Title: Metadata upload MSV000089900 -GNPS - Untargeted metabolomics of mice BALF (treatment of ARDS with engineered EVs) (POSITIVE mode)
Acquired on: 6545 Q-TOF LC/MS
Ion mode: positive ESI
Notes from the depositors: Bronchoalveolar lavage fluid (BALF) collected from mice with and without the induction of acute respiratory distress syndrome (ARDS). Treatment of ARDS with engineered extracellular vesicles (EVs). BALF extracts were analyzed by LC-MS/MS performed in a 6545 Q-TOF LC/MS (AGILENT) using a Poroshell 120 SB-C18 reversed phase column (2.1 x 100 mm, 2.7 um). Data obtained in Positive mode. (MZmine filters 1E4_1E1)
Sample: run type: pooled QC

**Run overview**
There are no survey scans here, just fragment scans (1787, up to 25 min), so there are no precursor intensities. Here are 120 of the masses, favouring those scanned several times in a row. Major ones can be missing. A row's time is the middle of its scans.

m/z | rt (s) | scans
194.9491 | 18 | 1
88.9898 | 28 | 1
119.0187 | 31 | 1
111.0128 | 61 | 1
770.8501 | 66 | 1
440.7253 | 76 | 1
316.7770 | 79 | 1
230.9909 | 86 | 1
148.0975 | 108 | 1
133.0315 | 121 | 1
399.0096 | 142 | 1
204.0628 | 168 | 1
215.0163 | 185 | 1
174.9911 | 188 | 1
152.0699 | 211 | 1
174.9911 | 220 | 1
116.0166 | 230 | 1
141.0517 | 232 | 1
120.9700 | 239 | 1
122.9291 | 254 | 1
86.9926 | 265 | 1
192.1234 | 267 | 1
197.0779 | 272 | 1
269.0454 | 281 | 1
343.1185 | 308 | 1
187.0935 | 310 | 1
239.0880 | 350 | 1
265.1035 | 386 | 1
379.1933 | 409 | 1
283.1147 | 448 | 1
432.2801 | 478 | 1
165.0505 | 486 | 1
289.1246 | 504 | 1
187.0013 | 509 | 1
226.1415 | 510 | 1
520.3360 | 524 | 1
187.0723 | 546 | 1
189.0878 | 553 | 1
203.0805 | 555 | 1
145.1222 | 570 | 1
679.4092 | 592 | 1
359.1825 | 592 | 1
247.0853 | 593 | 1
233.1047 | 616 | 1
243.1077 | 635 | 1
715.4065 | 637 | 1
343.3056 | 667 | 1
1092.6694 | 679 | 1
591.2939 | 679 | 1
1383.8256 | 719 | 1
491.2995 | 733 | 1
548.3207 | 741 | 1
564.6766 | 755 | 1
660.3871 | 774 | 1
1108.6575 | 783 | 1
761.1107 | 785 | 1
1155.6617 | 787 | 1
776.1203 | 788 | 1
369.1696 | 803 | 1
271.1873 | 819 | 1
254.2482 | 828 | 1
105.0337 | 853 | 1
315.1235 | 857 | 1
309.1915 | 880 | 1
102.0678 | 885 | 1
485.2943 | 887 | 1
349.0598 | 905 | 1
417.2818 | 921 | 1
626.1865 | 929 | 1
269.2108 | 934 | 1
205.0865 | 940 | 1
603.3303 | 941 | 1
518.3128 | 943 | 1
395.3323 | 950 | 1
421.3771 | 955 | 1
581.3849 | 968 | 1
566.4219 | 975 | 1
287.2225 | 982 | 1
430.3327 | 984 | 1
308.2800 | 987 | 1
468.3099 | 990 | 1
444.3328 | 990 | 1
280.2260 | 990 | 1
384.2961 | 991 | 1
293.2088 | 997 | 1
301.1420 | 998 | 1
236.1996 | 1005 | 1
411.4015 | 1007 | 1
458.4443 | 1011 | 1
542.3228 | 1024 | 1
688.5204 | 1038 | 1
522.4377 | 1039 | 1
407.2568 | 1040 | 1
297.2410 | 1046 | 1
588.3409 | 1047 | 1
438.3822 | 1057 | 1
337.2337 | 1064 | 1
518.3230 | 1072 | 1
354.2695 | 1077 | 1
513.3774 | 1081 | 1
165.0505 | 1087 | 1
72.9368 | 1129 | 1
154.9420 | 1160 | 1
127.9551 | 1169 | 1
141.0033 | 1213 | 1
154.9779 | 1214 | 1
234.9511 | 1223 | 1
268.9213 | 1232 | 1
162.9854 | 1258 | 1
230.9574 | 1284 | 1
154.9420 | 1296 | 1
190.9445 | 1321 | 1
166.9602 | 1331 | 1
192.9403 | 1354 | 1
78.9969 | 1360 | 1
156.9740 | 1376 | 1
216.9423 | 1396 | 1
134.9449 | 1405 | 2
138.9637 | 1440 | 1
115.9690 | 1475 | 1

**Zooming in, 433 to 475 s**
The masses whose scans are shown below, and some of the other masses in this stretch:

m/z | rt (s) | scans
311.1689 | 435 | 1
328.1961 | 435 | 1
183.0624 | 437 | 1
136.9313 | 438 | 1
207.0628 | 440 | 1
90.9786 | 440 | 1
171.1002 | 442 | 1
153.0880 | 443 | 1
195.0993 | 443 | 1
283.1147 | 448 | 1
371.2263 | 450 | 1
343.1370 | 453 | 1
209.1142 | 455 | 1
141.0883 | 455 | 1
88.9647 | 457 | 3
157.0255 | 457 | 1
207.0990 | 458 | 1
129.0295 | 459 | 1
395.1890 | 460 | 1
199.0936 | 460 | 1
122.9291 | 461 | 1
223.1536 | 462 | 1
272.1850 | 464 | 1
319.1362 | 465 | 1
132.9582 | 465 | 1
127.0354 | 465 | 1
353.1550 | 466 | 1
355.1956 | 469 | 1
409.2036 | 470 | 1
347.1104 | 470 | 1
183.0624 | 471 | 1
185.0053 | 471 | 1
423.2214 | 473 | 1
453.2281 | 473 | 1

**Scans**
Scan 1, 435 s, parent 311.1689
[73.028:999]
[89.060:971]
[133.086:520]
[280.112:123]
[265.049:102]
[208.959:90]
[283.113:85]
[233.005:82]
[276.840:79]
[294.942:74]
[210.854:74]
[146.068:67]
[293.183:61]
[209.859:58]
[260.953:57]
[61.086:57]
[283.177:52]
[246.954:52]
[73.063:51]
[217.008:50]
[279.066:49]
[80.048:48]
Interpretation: Ion formula probably C13H27O8+. This ion alone may not settle the call.
Annotated peaks: 133.086 C6H13O3+ (loss of C7H14O5); 89.060 C4H9O2+; 73.028 C3H5O2+

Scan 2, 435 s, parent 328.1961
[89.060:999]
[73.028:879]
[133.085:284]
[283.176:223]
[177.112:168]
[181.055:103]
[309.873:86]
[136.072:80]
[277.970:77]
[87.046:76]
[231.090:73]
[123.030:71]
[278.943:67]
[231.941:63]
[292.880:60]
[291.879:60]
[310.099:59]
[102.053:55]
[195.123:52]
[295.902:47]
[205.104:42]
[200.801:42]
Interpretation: Likely O=COCCOCCOCCOCCOCCOCCO (C13H26O8, [M+NH4]+). Likely class: Carboxylic acids and derivatives.
Chance of each structure for C13H26O8 [M+NH4]+: O=COCCOCCOCCOCCOCCOCCO: 0.71; none of these: 0.29
Annotated peaks: 283.176 C12H27O7+ (loss of CH3NO); 195.123 C8H19O5+ (loss of C5H11NO3); 177.112 C8H17O4+ (loss of C5H13NO4); 133.085 C6H13O3+ (loss of C7H17NO5); 89.060 C4H9O2+; 73.028 C3H5O2+

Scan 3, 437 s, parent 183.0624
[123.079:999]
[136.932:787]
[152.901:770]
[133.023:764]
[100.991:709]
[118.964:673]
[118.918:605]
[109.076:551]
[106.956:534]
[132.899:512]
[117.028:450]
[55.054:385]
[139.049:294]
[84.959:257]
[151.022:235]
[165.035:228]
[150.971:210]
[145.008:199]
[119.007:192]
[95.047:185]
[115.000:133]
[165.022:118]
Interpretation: Precursor loses C5H8 to 115.000.

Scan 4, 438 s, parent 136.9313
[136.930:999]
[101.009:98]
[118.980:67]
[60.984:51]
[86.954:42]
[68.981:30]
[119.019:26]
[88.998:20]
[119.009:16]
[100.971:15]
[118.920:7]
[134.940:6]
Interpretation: Likely inorganic or metal-containing ion. This scan alone may not settle the call.

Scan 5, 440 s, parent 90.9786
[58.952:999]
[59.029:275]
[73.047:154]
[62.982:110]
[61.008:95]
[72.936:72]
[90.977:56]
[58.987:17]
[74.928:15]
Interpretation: Likely salt cluster ion.

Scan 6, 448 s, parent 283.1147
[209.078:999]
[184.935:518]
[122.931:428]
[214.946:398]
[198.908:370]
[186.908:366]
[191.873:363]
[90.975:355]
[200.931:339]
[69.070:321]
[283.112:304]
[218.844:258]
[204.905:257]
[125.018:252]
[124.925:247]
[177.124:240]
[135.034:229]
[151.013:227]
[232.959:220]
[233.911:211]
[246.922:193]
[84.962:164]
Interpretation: Ion formula probably C12H20NaO6+. This scan alone may not settle the call. Much of the strong signal is not assigned to this ion.

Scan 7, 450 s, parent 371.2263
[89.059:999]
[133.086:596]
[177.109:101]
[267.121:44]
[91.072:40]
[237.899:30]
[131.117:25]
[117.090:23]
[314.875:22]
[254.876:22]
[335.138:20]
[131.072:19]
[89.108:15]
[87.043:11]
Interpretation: Tentatively Octaethylene glycol, OCCOCCOCCOCCOCCOCCOCCOCCO (C16H34O9, [M+H]+). Likely class: Organooxygen compounds.
Chance of each structure for C16H34O9 [M+H]+: Octaethylene glycol, OCCOCCOCCOCCOCCOCCOCCOCCO: 0.68; none of these: 0.32
Annotated peaks: 133.086 C6H13O3+; 89.059 C4H9O2+

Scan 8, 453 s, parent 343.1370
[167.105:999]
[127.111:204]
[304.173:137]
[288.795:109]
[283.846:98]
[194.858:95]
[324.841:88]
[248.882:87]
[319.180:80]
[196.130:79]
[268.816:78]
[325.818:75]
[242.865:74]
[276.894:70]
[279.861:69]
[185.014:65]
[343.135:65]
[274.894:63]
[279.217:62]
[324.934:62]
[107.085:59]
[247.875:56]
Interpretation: Ion C14H24NaO8+, likely [M+Na]+ of C14H24O8; structure open. This scan alone may not settle the call.
Annotated peaks: 343.135 C14H24NaO8+ (precursor); 167.105 C8H16NaO2+ (loss of C6H8O6); 127.111 C8H15O+; 107.085 C8H11+

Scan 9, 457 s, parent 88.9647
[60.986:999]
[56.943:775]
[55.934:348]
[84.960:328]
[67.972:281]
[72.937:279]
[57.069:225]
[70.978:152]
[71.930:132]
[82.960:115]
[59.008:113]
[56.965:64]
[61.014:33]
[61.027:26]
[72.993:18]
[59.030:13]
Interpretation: Likely inorganic or metal-containing ion.

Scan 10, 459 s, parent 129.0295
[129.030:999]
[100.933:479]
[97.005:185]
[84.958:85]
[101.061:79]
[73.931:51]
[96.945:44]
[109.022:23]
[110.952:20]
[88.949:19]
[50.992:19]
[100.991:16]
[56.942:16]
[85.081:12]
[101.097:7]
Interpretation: Likely inorganic or metal-containing ion.

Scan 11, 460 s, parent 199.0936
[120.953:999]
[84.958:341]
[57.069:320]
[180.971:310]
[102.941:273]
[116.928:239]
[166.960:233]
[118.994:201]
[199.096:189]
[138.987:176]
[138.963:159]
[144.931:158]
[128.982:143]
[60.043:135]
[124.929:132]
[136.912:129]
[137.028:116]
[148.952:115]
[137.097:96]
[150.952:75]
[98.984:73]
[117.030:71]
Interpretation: Unassigned.

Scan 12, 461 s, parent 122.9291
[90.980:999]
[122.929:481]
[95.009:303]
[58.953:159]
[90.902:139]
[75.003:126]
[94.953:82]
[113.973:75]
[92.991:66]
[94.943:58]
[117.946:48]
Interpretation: Likely inorganic or metal-containing ion.

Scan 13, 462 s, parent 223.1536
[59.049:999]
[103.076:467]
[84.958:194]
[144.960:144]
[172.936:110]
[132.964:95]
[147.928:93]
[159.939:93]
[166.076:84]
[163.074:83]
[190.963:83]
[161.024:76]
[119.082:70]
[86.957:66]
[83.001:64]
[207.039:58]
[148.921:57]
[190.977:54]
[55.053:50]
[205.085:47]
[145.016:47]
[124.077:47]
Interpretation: Tentatively Tetraglyme, COCCOCCOCCOCCOC (C10H22O5, [M+H]+). Likely class: Organooxygen compounds.
Chance of each structure for C10H22O5 [M+H]+: Tetraglyme, COCCOCCOCCOCCOC: 0.56; none of these: 0.44
Annotated peaks: 103.076 C5H11O2+ (loss of C5H12O3); 59.049 C3H7O+ (loss of C7H16O4); 55.053 C4H7+

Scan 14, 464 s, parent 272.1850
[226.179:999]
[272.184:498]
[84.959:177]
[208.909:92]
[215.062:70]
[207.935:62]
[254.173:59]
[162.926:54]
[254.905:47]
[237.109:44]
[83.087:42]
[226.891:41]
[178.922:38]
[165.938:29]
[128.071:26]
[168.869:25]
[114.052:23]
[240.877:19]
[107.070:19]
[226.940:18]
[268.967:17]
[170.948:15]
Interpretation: Ion C14H26NO4+, likely [M+H]+ of C14H25NO4; structure open.
Annotated peaks: 272.184 C14H26NO4+ (precursor); 254.173 C14H24NO3+ (loss of H2O); 226.179 C13H24NO2+ (loss of CH2O2)

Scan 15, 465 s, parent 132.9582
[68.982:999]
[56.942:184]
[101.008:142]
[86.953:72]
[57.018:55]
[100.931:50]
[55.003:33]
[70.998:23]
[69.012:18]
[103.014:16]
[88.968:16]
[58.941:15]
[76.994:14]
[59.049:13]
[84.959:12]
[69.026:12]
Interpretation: Likely inorganic or metal-containing ion.

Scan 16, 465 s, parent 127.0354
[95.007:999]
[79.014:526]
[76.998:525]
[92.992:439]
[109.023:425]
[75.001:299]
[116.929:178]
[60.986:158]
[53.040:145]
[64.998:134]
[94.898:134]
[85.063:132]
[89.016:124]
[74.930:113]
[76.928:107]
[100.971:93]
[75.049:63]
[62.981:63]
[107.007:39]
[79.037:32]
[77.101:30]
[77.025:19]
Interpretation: Probably not a sample metabolite as such: magnesium adduct ion, MgC3H7N2O2+.

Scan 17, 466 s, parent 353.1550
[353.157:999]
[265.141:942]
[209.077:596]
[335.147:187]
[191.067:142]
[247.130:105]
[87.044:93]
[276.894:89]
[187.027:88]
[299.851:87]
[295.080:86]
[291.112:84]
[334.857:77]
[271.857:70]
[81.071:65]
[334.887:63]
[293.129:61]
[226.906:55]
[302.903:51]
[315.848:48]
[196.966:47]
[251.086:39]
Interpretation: Ion C16H26NaO7+, likely [M+Na]+ of C16H26O7; structure open.
Annotated peaks: 353.157 C16H26NaO7+ (precursor); 335.147 C16H24NaO6+ (loss of H2O); 295.080 C12H16NaO7+ (loss of C4H10); 209.077 C9H14NaO4+ (loss of C7H12O3); 191.067 C9H12NaO3+ (loss of C7H14O4); 87.044 C4H7O2+; 81.071 C6H9+

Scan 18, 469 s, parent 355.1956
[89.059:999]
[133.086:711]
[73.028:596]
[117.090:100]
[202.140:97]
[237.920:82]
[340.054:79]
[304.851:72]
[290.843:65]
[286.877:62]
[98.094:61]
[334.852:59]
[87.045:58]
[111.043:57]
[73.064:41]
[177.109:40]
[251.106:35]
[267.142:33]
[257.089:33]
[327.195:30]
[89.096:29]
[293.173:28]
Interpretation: Ion C15H31O9+, likely [M+H]+ of C15H30O9; structure open. Likely class: Carboxylic acids and derivatives.
Chance of each structure for C15H30O9 [M+H]+: O=COCCOCCOCCOCCOCCOCCOCCO (in silico): 0.22; none of these: 0.78
Annotated peaks: 133.086 C6H13O3+; 117.090 C6H13O2+; 111.043 C6H7O2+; 89.059 C4H9O2+; 87.045 C4H7O2+; 73.064 C4H9O+; 73.028 C3H5O2+

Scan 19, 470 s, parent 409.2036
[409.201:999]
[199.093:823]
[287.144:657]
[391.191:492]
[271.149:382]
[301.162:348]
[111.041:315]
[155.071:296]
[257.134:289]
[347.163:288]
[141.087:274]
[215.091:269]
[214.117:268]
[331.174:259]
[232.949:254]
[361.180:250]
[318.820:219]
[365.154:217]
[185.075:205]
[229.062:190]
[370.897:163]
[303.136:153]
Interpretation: Precursor loses H2O to 391.191.

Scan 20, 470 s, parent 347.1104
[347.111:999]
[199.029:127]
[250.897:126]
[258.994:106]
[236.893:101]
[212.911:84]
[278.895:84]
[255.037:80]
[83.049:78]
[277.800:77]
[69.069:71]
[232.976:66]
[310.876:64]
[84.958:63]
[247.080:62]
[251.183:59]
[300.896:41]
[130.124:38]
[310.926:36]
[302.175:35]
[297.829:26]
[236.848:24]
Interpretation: Ion formula probably C13H24KO8+. This ion alone may not settle the call.

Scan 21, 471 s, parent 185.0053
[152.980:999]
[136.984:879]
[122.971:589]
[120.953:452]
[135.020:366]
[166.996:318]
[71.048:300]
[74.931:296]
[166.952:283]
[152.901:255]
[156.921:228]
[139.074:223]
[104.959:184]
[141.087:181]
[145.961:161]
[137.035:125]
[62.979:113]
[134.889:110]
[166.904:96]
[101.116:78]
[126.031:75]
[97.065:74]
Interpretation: Ion formula probably C5H6NaO6+. This scan alone may not settle the call. Much of the strong signal is not assigned to this ion.

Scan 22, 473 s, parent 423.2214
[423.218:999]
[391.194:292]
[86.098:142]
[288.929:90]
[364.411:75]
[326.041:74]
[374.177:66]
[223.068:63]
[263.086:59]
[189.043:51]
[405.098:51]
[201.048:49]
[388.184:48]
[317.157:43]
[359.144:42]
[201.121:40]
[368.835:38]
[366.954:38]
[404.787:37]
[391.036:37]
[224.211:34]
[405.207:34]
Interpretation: Precursor loses H2O to 405.207, CH4O to 391.194, H2O + NH3 to 388.184.

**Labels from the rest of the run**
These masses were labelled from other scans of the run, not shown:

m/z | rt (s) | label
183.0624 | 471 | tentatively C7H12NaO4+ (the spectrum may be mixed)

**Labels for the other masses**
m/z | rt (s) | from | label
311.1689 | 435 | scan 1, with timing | probably [M+H]+ of the molecule that gives 328.1961 (likely O=COCCOCCOCCOCCOCCOCCO), usually a lab contaminant
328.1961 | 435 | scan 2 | likely O=COCCOCCOCCOCCOCCOCCO, C13H26O8 [M+NH4]+, usually a lab contaminant
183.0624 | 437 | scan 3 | unlabelled
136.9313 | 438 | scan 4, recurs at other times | probably an inorganic or metal-containing ion (perhaps background, or a peak's tail)
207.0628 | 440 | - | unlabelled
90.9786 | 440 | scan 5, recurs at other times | probably a salt cluster ion (perhaps background, or a peak's tail)
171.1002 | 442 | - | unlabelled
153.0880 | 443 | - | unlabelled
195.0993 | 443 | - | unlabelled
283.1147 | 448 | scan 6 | tentatively C12H20NaO6+ (the spectrum may be mixed)
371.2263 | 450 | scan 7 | tentatively Octaethylene glycol, C16H34O9 [M+H]+, usually a lab contaminant
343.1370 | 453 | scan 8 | probably C14H24O8 [M+Na]+
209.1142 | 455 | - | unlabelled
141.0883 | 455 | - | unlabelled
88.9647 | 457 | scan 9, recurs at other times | probably an inorganic or metal-containing ion (perhaps background, or a peak's tail)
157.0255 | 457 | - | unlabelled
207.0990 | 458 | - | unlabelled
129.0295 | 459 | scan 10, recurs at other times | probably an inorganic or metal-containing ion (perhaps background, or a peak's tail)
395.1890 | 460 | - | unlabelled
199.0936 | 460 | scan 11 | unlabelled
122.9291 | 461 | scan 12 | probably an inorganic or metal-containing ion
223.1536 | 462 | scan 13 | tentatively Tetraglyme, C10H22O5 [M+H]+, usually a lab contaminant
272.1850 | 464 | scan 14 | probably C14H25NO4 [M+H]+
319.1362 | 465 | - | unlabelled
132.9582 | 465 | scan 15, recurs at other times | probably an inorganic or metal-containing ion (perhaps background, or a peak's tail)
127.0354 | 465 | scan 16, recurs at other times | probably a magnesium adduct ion (perhaps background, or a peak's tail)
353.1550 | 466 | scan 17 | probably C16H26O7 [M+Na]+
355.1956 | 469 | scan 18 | probably C15H30O9 [M+H]+
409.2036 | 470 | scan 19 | unlabelled
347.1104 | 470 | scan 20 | tentatively C13H24KO8+
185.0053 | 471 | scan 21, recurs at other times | tentatively C5H6NaO6+ (the spectrum may be mixed) (perhaps background, or a peak's tail)
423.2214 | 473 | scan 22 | unlabelled
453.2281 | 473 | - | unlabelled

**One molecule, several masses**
- At 435 s, 2 masses probably come from one molecule, likely O=COCCOCCOCCOCCOCCOCCO (C13H26O8), usually a lab contaminant: 328.1961 [M+NH4]+ and 311.1689 [M+H]+.